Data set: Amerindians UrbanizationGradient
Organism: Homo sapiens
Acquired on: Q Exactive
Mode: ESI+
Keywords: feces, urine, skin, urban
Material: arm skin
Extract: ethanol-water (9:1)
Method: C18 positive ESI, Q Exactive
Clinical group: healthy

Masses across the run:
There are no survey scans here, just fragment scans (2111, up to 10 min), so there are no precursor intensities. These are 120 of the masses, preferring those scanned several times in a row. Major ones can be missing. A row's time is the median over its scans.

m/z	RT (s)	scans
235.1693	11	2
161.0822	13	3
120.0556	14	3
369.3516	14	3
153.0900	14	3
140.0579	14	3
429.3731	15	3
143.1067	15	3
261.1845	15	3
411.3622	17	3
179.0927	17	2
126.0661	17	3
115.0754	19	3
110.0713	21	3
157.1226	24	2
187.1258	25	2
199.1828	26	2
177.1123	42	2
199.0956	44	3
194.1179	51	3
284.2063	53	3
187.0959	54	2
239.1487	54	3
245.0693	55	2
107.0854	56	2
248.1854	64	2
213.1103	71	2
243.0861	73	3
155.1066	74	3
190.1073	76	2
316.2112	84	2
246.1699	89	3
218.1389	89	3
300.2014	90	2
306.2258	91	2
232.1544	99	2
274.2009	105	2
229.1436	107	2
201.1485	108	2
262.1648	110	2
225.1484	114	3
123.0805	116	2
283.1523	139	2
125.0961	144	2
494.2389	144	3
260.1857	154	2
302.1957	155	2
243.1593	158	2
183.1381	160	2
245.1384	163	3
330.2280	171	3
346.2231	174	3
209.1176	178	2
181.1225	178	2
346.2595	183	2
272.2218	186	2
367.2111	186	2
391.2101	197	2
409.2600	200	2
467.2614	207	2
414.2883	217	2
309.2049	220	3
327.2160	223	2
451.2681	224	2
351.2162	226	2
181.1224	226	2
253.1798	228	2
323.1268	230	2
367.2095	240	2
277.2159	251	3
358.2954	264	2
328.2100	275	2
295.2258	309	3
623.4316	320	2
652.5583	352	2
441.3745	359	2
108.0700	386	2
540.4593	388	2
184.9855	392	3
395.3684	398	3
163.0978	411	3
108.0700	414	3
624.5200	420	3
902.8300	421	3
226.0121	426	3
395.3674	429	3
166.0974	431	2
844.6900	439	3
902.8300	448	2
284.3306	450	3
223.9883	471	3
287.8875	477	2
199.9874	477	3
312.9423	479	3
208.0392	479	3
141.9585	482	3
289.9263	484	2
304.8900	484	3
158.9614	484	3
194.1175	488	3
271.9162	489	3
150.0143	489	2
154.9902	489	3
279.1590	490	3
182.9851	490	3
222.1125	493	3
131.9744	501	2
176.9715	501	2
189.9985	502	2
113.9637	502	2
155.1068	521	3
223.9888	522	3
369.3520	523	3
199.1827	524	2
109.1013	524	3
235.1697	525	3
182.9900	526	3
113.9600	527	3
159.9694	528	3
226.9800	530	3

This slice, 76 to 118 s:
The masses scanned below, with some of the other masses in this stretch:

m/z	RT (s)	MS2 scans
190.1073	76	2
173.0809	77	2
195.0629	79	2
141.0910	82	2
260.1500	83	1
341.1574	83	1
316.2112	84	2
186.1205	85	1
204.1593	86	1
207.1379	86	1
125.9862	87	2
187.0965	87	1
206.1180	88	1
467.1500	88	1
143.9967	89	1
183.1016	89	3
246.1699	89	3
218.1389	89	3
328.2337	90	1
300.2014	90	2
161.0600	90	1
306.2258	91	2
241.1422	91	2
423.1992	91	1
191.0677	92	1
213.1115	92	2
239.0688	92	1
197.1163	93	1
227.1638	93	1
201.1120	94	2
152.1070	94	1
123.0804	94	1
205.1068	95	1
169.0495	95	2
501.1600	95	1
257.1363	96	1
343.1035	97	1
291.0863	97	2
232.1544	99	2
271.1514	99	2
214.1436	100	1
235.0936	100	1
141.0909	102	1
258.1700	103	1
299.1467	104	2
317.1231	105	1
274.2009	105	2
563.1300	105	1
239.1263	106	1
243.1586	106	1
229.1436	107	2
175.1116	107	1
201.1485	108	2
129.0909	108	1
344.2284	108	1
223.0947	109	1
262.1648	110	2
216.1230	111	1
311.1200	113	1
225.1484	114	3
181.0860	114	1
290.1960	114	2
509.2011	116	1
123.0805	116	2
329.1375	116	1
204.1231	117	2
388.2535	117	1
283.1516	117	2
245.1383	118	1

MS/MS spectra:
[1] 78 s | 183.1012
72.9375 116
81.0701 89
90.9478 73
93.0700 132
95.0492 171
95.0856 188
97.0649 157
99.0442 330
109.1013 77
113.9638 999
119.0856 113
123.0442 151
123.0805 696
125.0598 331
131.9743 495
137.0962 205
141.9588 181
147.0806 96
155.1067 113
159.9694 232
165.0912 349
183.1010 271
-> Ion C10H15O3+, likely [M+H]+ of C10H14O3; structure open. (p = 0.77).
Peak assignments: 81.0701: C6H9+; 93.0700: C7H9+; 95.0492: C6H7O+; 95.0856: C7H11+; 97.0649: C6H9O+; 99.0442: C5H7O2+; 109.1013: C8H13+; 119.0856: C9H11+; 123.0442: C7H7O2+; 125.0598: C7H9O2+; 137.0962: C9H13O+; 147.0806: C10H11O+; 155.1067: C9H15O2+; 165.0912: C10H13O2+; 183.1010: precursor

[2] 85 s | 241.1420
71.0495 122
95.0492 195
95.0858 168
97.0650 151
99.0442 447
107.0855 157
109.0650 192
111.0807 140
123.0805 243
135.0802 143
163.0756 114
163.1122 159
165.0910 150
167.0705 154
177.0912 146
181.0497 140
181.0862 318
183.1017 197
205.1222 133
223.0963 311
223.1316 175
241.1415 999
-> Precursor loses H2O to 223.1316, 2 H2O to 205.1222. By mass alone: 107.0855 C8H11+, 95.0858 C7H11+, 71.0495 C4H7O+. No formula scored well. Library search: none.

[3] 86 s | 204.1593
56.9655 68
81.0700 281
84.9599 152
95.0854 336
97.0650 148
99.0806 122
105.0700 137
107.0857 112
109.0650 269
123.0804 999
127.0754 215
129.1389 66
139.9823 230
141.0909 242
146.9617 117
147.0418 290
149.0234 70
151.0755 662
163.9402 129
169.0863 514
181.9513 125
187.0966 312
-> Ion C10H22NO3+, likely [M+NH4]+ of C10H18O3; structure open. (p = 0.76).
Peak assignments: 81.0700: C6H9+; 95.0854: C7H11+; 97.0650: C6H9O+; 99.0806: C6H11O+; 105.0700: C8H9+; 107.0857: C8H11+; 109.0650: C7H9O+; 127.0754: C7H11O2+; 141.0909: C8H13O2+

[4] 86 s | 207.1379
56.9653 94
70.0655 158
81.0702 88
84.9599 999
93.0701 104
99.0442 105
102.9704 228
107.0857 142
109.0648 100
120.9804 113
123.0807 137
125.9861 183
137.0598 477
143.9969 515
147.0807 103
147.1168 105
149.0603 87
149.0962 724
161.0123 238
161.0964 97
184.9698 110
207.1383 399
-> Precursor loses C2H4O2 to 147.1168. By mass alone: 147.1168 C11H15+, 107.0857 C8H11+, 93.0701 C7H9+, 81.0702 C6H9+, 70.0655 C4H8N+. No formula scored well. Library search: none.

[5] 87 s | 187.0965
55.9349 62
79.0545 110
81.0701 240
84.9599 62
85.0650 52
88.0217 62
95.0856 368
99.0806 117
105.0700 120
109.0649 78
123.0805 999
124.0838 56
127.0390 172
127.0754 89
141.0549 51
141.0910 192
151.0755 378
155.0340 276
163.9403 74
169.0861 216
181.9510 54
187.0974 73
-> Composition C9H15O4+; not identified further. (p = 1.00).
Peak assignments: 79.0545: C6H7+; 81.0701: C6H9+; 85.0650: C5H9O+; 95.0856: C7H11+; 99.0806: C6H11O+; 105.0700: C8H9+; 109.0649: C7H9O+; 127.0390: C6H7O3+; 127.0754: C7H11O2+; 141.0549: C7H9O3+; 141.0910: C8H13O2+; 151.0755: C9H11O2+; 169.0861: C9H13O3+; 187.0974: precursor

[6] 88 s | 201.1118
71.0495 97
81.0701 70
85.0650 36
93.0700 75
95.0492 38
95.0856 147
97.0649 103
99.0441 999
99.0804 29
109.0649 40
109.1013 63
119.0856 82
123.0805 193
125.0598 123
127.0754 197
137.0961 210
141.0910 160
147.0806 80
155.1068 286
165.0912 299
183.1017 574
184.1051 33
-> Ion C10H17O4+, likely [M+H]+ of C10H16O4; structure open. (p = 0.91).
Peak assignments: 71.0495: C4H7O+; 81.0701: C6H9+; 93.0700: C7H9+; 95.0856: C7H11+; 97.0649: C6H9O+; 99.0441: C5H7O2+; 109.0649: C7H9O+; 109.1013: C8H13+; 119.0856: C9H11+; 125.0598: C7H9O2+; 127.0754: C7H11O2+; 137.0961: C9H13O+; 141.0910: C8H13O2+; 147.0806: C10H11O+; 155.1068: C9H15O2+; 165.0912: C10H13O2+; 183.1017: C10H15O3+
Possible structures for C10H16O4 [M+H]+ (probability): 6,9-dioxo-decanoic acid, CC(=O)CCC(=O)CCCCC(=O)O: 31%; none of these: 69%

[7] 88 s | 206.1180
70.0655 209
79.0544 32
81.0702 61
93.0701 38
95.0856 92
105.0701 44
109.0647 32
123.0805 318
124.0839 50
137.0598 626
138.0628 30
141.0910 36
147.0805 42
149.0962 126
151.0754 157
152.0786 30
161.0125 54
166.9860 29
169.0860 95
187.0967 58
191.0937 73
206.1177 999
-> Ion formula probably C12H16NO2+. (p = 0.81).
Peak assignments: 70.0655: C4H8N+; 79.0544: C6H7+; 81.0702: C6H9+; 93.0701: C7H9+; 95.0856: C7H11+; 105.0701: C8H9+; 109.0647: C7H9O+; 137.0598: C8H9O2+; 141.0910: C8H13O2+; 147.0805: C10H11O+; 149.0962: C10H13O+; 151.0754: C9H11O2+; 191.0937: C11H13NO2+•; 206.1177: precursor

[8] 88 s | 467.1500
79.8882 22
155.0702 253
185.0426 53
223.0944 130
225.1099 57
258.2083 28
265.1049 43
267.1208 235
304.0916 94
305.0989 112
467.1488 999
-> Precursor loses C6H10O5 to 305.0989. Formula candidates: C20H28NaO11+, score 0.08. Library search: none.

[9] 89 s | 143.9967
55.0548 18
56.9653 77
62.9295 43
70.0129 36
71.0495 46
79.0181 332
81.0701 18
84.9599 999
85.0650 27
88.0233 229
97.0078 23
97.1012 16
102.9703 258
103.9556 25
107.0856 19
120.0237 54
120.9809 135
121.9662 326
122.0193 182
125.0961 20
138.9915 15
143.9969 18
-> Likely inorganic or metal-containing ion. (p = 0.80)

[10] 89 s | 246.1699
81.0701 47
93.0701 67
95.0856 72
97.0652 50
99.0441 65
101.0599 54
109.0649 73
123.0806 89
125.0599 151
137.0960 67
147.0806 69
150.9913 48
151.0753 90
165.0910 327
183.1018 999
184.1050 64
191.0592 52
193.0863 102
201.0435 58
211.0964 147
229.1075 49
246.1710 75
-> Ion formula probably C12H24NO4+. (p = 0.88).
Peak assignments: 81.0701: C6H9+; 93.0701: C7H9+; 95.0856: C7H11+; 97.0652: C6H9O+; 99.0441: C5H7O2+; 101.0599: C5H9O2+; 109.0649: C7H9O+; 125.0599: C7H9O2+; 137.0960: C9H13O+; 147.0806: C10H11O+; 151.0753: C9H11O2+; 165.0910: C10H13O2+; 183.1018: C10H15O3+; 246.1710: precursor

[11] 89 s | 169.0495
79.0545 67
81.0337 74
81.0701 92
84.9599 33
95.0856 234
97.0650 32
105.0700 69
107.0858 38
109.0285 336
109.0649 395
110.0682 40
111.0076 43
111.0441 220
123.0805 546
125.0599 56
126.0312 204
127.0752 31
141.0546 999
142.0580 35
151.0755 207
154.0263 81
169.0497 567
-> Ion C8H9O4+, likely [M+H]+ of C8H8O4; structure open. (p = 0.96).
Peak assignments: 79.0545: C6H7+; 81.0337: C5H5O+; 81.0701: C6H9+; 109.0285: C6H5O2+; 111.0076: C5H3O3+; 111.0441: C6H7O2+; 125.0599: C7H9O2+; 126.0312: C6H6O3+•; 141.0546: C7H9O3+; 169.0497: precursor
Possible structures for C8H8O4 [M+H]+ (probability): 2,6-Dimethoxyquinone, COC1=CC(=O)C=C(OC)C1=O: 18%; 2,5-Dimethoxy-1,4-benzoquinone, COC1=CC(=O)C(OC)=CC1=O: 14%; 4,5-dimethoxycyclohexa-3,5-diene-1,2-dione, COC1=CC(=O)C(=O)C=C1OC: 5%; 3,5-dimethoxycyclohexa-3,5-diene-1,2-dione, COC1=CC(=O)C(=O)C(OC)=C1: 4%; none of these: 59%

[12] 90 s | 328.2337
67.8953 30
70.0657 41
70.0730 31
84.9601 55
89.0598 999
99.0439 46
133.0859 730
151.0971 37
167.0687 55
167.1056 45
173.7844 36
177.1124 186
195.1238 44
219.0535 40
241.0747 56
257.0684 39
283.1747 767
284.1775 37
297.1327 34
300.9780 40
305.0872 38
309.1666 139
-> Tentatively CCOCCOCCOCCOCCOCCOCCO (C14H30O7, [M+NH4]+). (p = 0.61).
Peak assignments: 89.0598: C4H9O2+; 99.0439: C5H7O2+; 177.1124: C8H17O4+; 195.1238: C8H19O5+; 283.1747: C12H27O7+
Possible structures for C14H30O7 [M+NH4]+ (probability): CCOCCOCCOCCOCCOCCOCCO: 61%; none of these: 39%

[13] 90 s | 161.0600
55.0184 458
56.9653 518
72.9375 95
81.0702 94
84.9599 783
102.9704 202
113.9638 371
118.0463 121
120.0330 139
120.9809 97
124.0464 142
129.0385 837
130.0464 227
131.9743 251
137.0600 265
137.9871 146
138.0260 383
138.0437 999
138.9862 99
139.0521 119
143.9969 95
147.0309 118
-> Ion formula probably C10H9O2+. This ion alone may not settle the call. Much of the strong signal is not assigned to this ion.

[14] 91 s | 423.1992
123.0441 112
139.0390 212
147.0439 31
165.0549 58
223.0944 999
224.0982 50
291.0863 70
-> Elutes with scan 6, and the two masses fit one molecule, C10H16O4, as [M+H]+ there and [2M+Na]+ here. The ion is then C20H32NaO8+.
Peak assignments: 123.0441: C7H7O2+; 139.0390: C7H7O3+; 165.0549: C9H9O3+; 223.0944: C10H16NaO4+

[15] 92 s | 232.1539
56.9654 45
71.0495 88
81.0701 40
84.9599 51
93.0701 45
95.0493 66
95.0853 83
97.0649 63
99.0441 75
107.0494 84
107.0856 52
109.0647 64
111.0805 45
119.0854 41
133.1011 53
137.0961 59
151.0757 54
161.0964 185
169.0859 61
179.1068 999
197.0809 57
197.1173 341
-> Ion C11H22NO4+, likely [M+NH4]+ of C11H18O4; structure open. (p = 0.97).
Peak assignments: 71.0495: C4H7O+; 93.0701: C7H9+; 95.0493: C6H7O+; 95.0853: C7H11+; 97.0649: C6H9O+; 99.0441: C5H7O2+; 107.0494: C7H7O+; 107.0856: C8H11+; 109.0647: C7H9O+; 111.0805: C7H11O+; 119.0854: C9H11+; 137.0961: C9H13O+; 151.0757: C9H11O2+; 161.0964: C11H13O+; 169.0859: C9H13O3+; 179.1068: C11H15O2+; 197.1173: C11H17O3+

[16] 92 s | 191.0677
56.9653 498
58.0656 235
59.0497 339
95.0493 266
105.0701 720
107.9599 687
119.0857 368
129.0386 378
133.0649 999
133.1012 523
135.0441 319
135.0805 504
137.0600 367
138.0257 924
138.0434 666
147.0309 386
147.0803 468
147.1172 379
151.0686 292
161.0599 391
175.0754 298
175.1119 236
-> Ion C9H12NaO3+, likely [M+Na]+ of C9H12O3; structure open.

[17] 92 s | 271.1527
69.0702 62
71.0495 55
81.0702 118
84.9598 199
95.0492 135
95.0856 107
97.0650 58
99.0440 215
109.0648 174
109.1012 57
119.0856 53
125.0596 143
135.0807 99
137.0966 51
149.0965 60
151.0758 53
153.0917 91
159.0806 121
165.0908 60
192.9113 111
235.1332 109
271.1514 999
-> Precursor loses C6H10O5 to 109.1012. By mass alone: 137.0966 C9H13O+, 119.0856 C9H11+, 109.1012 C8H13+, 95.0856 C7H11+, 81.0702 C6H9+, 69.0702 C5H9+. No formula scored well. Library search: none.

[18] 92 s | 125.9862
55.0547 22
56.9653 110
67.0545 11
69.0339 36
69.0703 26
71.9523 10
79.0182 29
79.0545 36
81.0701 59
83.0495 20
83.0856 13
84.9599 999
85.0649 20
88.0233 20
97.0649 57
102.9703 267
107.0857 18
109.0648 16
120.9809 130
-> Probably not a sample metabolite as such: calcium adduct ion, CaC3H4NO2+. (p = 0.65)

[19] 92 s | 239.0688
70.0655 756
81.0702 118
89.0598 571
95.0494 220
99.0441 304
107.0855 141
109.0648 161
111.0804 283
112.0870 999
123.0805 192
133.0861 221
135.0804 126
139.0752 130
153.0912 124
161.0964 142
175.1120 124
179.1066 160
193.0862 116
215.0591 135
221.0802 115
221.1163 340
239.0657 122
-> Appears at about the same time as scan 6, and the two masses fit one molecule, C10H16O4, as [M+H]+ there and [M+K]+ here. Without that clue: By mass alone: 89.0598 C4H9O2+, 81.0702 C6H9+, 70.0655 C4H8N+. No formula scored well. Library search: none.

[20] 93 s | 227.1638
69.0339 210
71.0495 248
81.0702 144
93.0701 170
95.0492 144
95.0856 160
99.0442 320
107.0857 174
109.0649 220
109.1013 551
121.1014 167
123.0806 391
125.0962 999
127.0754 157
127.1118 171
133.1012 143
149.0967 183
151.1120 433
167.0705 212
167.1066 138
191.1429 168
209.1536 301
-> Ion C13H23O3+, likely [M+H]+ of C13H22O3; structure open. (p = 0.99).
Peak assignments: 69.0339: C4H5O+; 71.0495: C4H7O+; 81.0702: C6H9+; 93.0701: C7H9+; 95.0492: C6H7O+; 95.0856: C7H11+; 99.0442: C5H7O2+; 107.0857: C8H11+; 109.0649: C7H9O+; 109.1013: C8H13+; 127.0754: C7H11O2+; 127.1118: C8H15O+; 149.0967: C10H13O+; 151.1120: C10H15O+; 167.1066: C10H15O2+; 191.1429: C13H19O+; 209.1536: C13H21O2+

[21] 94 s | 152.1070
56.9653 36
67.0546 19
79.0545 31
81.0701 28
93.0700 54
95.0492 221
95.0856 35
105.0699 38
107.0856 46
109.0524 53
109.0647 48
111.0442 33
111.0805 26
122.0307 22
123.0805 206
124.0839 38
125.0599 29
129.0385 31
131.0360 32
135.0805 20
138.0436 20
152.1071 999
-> Ion C9H14NO+, likely [M+H]+ of C9H13NO; structure open. (p = 0.95).
Peak assignments: 67.0546: C5H7+; 79.0545: C6H7+; 81.0701: C6H9+; 93.0700: C7H9+; 95.0492: C6H7O+; 95.0856: C7H11+; 105.0699: C8H9+; 107.0856: C8H11+; 109.0524: C6H7NO+•; 109.0647: C7H9O+; 111.0805: C7H11O+; 135.0805: C9H11O+; 152.1071: precursor

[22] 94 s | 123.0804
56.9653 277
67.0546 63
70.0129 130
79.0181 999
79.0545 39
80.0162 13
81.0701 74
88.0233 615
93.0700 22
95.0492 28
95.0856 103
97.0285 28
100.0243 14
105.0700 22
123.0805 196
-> Ion C8H11O+, likely [M+H]+ of C8H10O; structure open. (p = 0.98).
Peak assignments: 67.0546: C5H7+; 79.0181: C5H3O+; 81.0701: C6H9+; 95.0856: C7H11+

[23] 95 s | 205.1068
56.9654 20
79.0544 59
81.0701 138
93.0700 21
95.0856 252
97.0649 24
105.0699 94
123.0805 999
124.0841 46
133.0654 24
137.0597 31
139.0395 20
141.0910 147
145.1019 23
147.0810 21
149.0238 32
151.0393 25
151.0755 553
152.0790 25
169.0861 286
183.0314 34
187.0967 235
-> Ion C9H17O5+, likely [M+H]+ of C9H16O5; structure open. (p = 0.97).
Peak assignments: 79.0544: C6H7+; 81.0701: C6H9+; 95.0856: C7H11+; 105.0699: C8H9+; 141.0910: C8H13O2+; 151.0755: C9H11O2+; 169.0861: C9H13O3+; 187.0967: C9H15O4+

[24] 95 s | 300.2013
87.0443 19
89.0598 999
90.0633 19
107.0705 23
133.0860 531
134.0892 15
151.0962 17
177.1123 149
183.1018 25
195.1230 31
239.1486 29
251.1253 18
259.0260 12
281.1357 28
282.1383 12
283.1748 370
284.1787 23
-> Hexaethylene glycol, OCCOCCOCCOCCOCCOCCO; C12H26O7, [M+NH4]+. No standard was run. (p = 0.94). Class: Organooxygen compounds.
Peak assignments: 89.0598: C4H9O2+ from *CCOCCO; 283.1748: C12H27O7+
Possible structures for C12H26O7 [M+NH4]+ (probability): Hexaethylene glycol, OCCOCCOCCOCCOCCOCCO: 94%; none of these: 6%

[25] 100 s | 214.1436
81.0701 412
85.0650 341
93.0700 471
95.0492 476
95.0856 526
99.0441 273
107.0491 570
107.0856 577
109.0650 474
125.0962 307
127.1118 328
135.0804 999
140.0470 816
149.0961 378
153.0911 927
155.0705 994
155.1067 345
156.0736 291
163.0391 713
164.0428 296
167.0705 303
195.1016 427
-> Ion C11H20NO3+, likely [M+NH4]+ of C11H16O3; structure open. (p = 0.98).
Peak assignments: 81.0701: C6H9+; 85.0650: C5H9O+; 93.0700: C7H9+; 95.0492: C6H7O+; 95.0856: C7H11+; 99.0441: C5H7O2+; 107.0491: C7H7O+; 107.0856: C8H11+; 109.0650: C7H9O+; 127.1118: C8H15O+; 135.0804: C9H11O+; 140.0470: C7H8O3+•; 149.0961: C10H13O+; 153.0911: C9H13O2+; 155.0705: C8H11O3+; 155.1067: C9H15O2+

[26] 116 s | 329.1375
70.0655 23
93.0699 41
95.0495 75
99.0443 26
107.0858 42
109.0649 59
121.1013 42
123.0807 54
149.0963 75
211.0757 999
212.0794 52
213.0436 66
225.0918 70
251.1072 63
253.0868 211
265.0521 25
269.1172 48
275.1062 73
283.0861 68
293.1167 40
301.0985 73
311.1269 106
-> Ion C19H21O5+, likely [M+H]+ of C19H20O5; structure open. (p = 0.78).
Peak assignments: 93.0699: C7H9+; 95.0495: C6H7O+; 107.0858: C8H11+; 109.0649: C7H9O+; 149.0963: C10H13O+; 211.0757: C14H11O2+; 225.0918: C15H13O2+; 251.1072: C17H15O2+; 253.0868: C16H13O3+; 269.1172: C17H17O3+; 275.1062: C19H15O2+; 311.1269: C19H19O4+
Possible structures for C19H20O5 [M+H]+ (probability): O=C1CCc2ccc(O)c(c2)-c2cc(ccc2O)CC(O)C(O)C1: 15%; Casuarinondiol, O=C1CCC(O)Cc2ccc(O)c(c2)-c2cc(ccc2O)CC1O: 4%; none of these: 81%

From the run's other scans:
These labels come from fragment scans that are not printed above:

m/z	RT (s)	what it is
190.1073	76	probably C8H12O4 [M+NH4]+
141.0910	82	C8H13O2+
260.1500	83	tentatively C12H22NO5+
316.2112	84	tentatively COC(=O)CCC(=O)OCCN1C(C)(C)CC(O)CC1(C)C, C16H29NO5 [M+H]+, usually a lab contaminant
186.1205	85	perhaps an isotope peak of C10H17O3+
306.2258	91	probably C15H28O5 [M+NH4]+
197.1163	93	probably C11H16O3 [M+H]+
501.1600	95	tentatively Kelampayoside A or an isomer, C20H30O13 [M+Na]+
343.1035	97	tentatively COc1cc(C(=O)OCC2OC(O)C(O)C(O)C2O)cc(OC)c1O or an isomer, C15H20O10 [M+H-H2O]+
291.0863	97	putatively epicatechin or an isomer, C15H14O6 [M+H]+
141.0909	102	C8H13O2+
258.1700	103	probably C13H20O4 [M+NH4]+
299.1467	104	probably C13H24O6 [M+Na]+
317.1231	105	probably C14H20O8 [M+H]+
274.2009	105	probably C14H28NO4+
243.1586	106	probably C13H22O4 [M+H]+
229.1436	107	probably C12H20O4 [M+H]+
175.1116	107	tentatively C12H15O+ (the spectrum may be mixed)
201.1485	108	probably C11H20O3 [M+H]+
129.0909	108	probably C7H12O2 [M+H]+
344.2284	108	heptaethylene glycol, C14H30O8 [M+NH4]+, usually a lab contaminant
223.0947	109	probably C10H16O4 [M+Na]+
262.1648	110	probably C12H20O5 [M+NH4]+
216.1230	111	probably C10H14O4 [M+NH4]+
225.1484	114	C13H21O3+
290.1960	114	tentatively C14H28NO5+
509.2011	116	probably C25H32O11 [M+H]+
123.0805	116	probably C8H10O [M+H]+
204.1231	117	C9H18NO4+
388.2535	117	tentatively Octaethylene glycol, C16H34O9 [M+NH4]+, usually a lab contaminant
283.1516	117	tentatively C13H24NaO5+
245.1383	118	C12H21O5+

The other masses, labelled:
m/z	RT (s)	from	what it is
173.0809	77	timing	probably [M+H]+ of the molecule that gives 190.1073 (C8H12O4)
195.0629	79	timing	probably [M+Na]+ of the molecule that gives 190.1073 (C8H12O4)
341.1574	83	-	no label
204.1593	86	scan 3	probably C10H18O3 [M+NH4]+
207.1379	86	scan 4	no label
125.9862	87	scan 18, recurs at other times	probably a calcium adduct ion (perhaps background, or a peak's tail)
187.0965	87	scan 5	C9H15O4+
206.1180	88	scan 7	tentatively C12H16NO2+
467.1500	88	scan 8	no label
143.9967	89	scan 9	probably an inorganic or metal-containing ion
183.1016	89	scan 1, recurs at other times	probably C10H14O3 [M+H]+ (perhaps background, or a peak's tail)
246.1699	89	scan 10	tentatively C12H24NO4+
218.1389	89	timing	probably [M+NH4]+ of the molecule that gives 201.1120 (C10H16O4)
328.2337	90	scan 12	tentatively CCOCCOCCOCCOCCOCCOCCO, C14H30O7 [M+NH4]+, usually a lab contaminant
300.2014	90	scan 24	Hexaethylene glycol, C12H26O7 [M+NH4]+, usually a lab contaminant
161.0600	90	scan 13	tentatively C10H9O2+ (the spectrum may be mixed)
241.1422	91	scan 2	no label
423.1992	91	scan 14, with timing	probably [2M+Na]+ of the molecule that gives 201.1120 (C10H16O4)
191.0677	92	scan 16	probably C9H12O3 [M+Na]+
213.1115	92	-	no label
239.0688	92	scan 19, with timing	probably [M+K]+ of the molecule that gives 201.1120 (C10H16O4)
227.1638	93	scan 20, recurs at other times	probably C13H22O3 [M+H]+ (perhaps background, or a peak's tail)
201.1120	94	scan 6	probably C10H16O4 [M+H]+
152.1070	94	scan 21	probably C9H13NO [M+H]+
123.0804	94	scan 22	probably C8H10O [M+H]+
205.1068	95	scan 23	probably C9H16O5 [M+H]+
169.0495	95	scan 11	probably C8H8O4 [M+H]+
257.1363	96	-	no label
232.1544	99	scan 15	probably C11H18O4 [M+NH4]+
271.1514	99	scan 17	no label
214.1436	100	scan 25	probably C11H16O3 [M+NH4]+
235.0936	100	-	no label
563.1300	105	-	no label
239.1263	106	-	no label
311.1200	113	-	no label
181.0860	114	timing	probably [M+H-H2O]+ of the molecule that gives 216.1230 (C10H14O4)
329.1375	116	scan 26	probably C19H20O5 [M+H]+

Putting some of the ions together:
- At 76 s, 3 masses probably come from one molecule, C8H12O4: 190.1073 [M+NH4]+, 173.0809 [M+H]+ and 195.0629 [M+Na]+.
- At 94 s, 4 masses probably come from one molecule, C10H16O4: 201.1120 [M+H]+, 218.1389 [M+NH4]+, 239.0688 [M+K]+ and 423.1992 [2M+Na]+.
- At 111 s, 2 masses probably come from one molecule, C10H14O4: 216.1230 [M+NH4]+ and 181.0860 [M+H-H2O]+.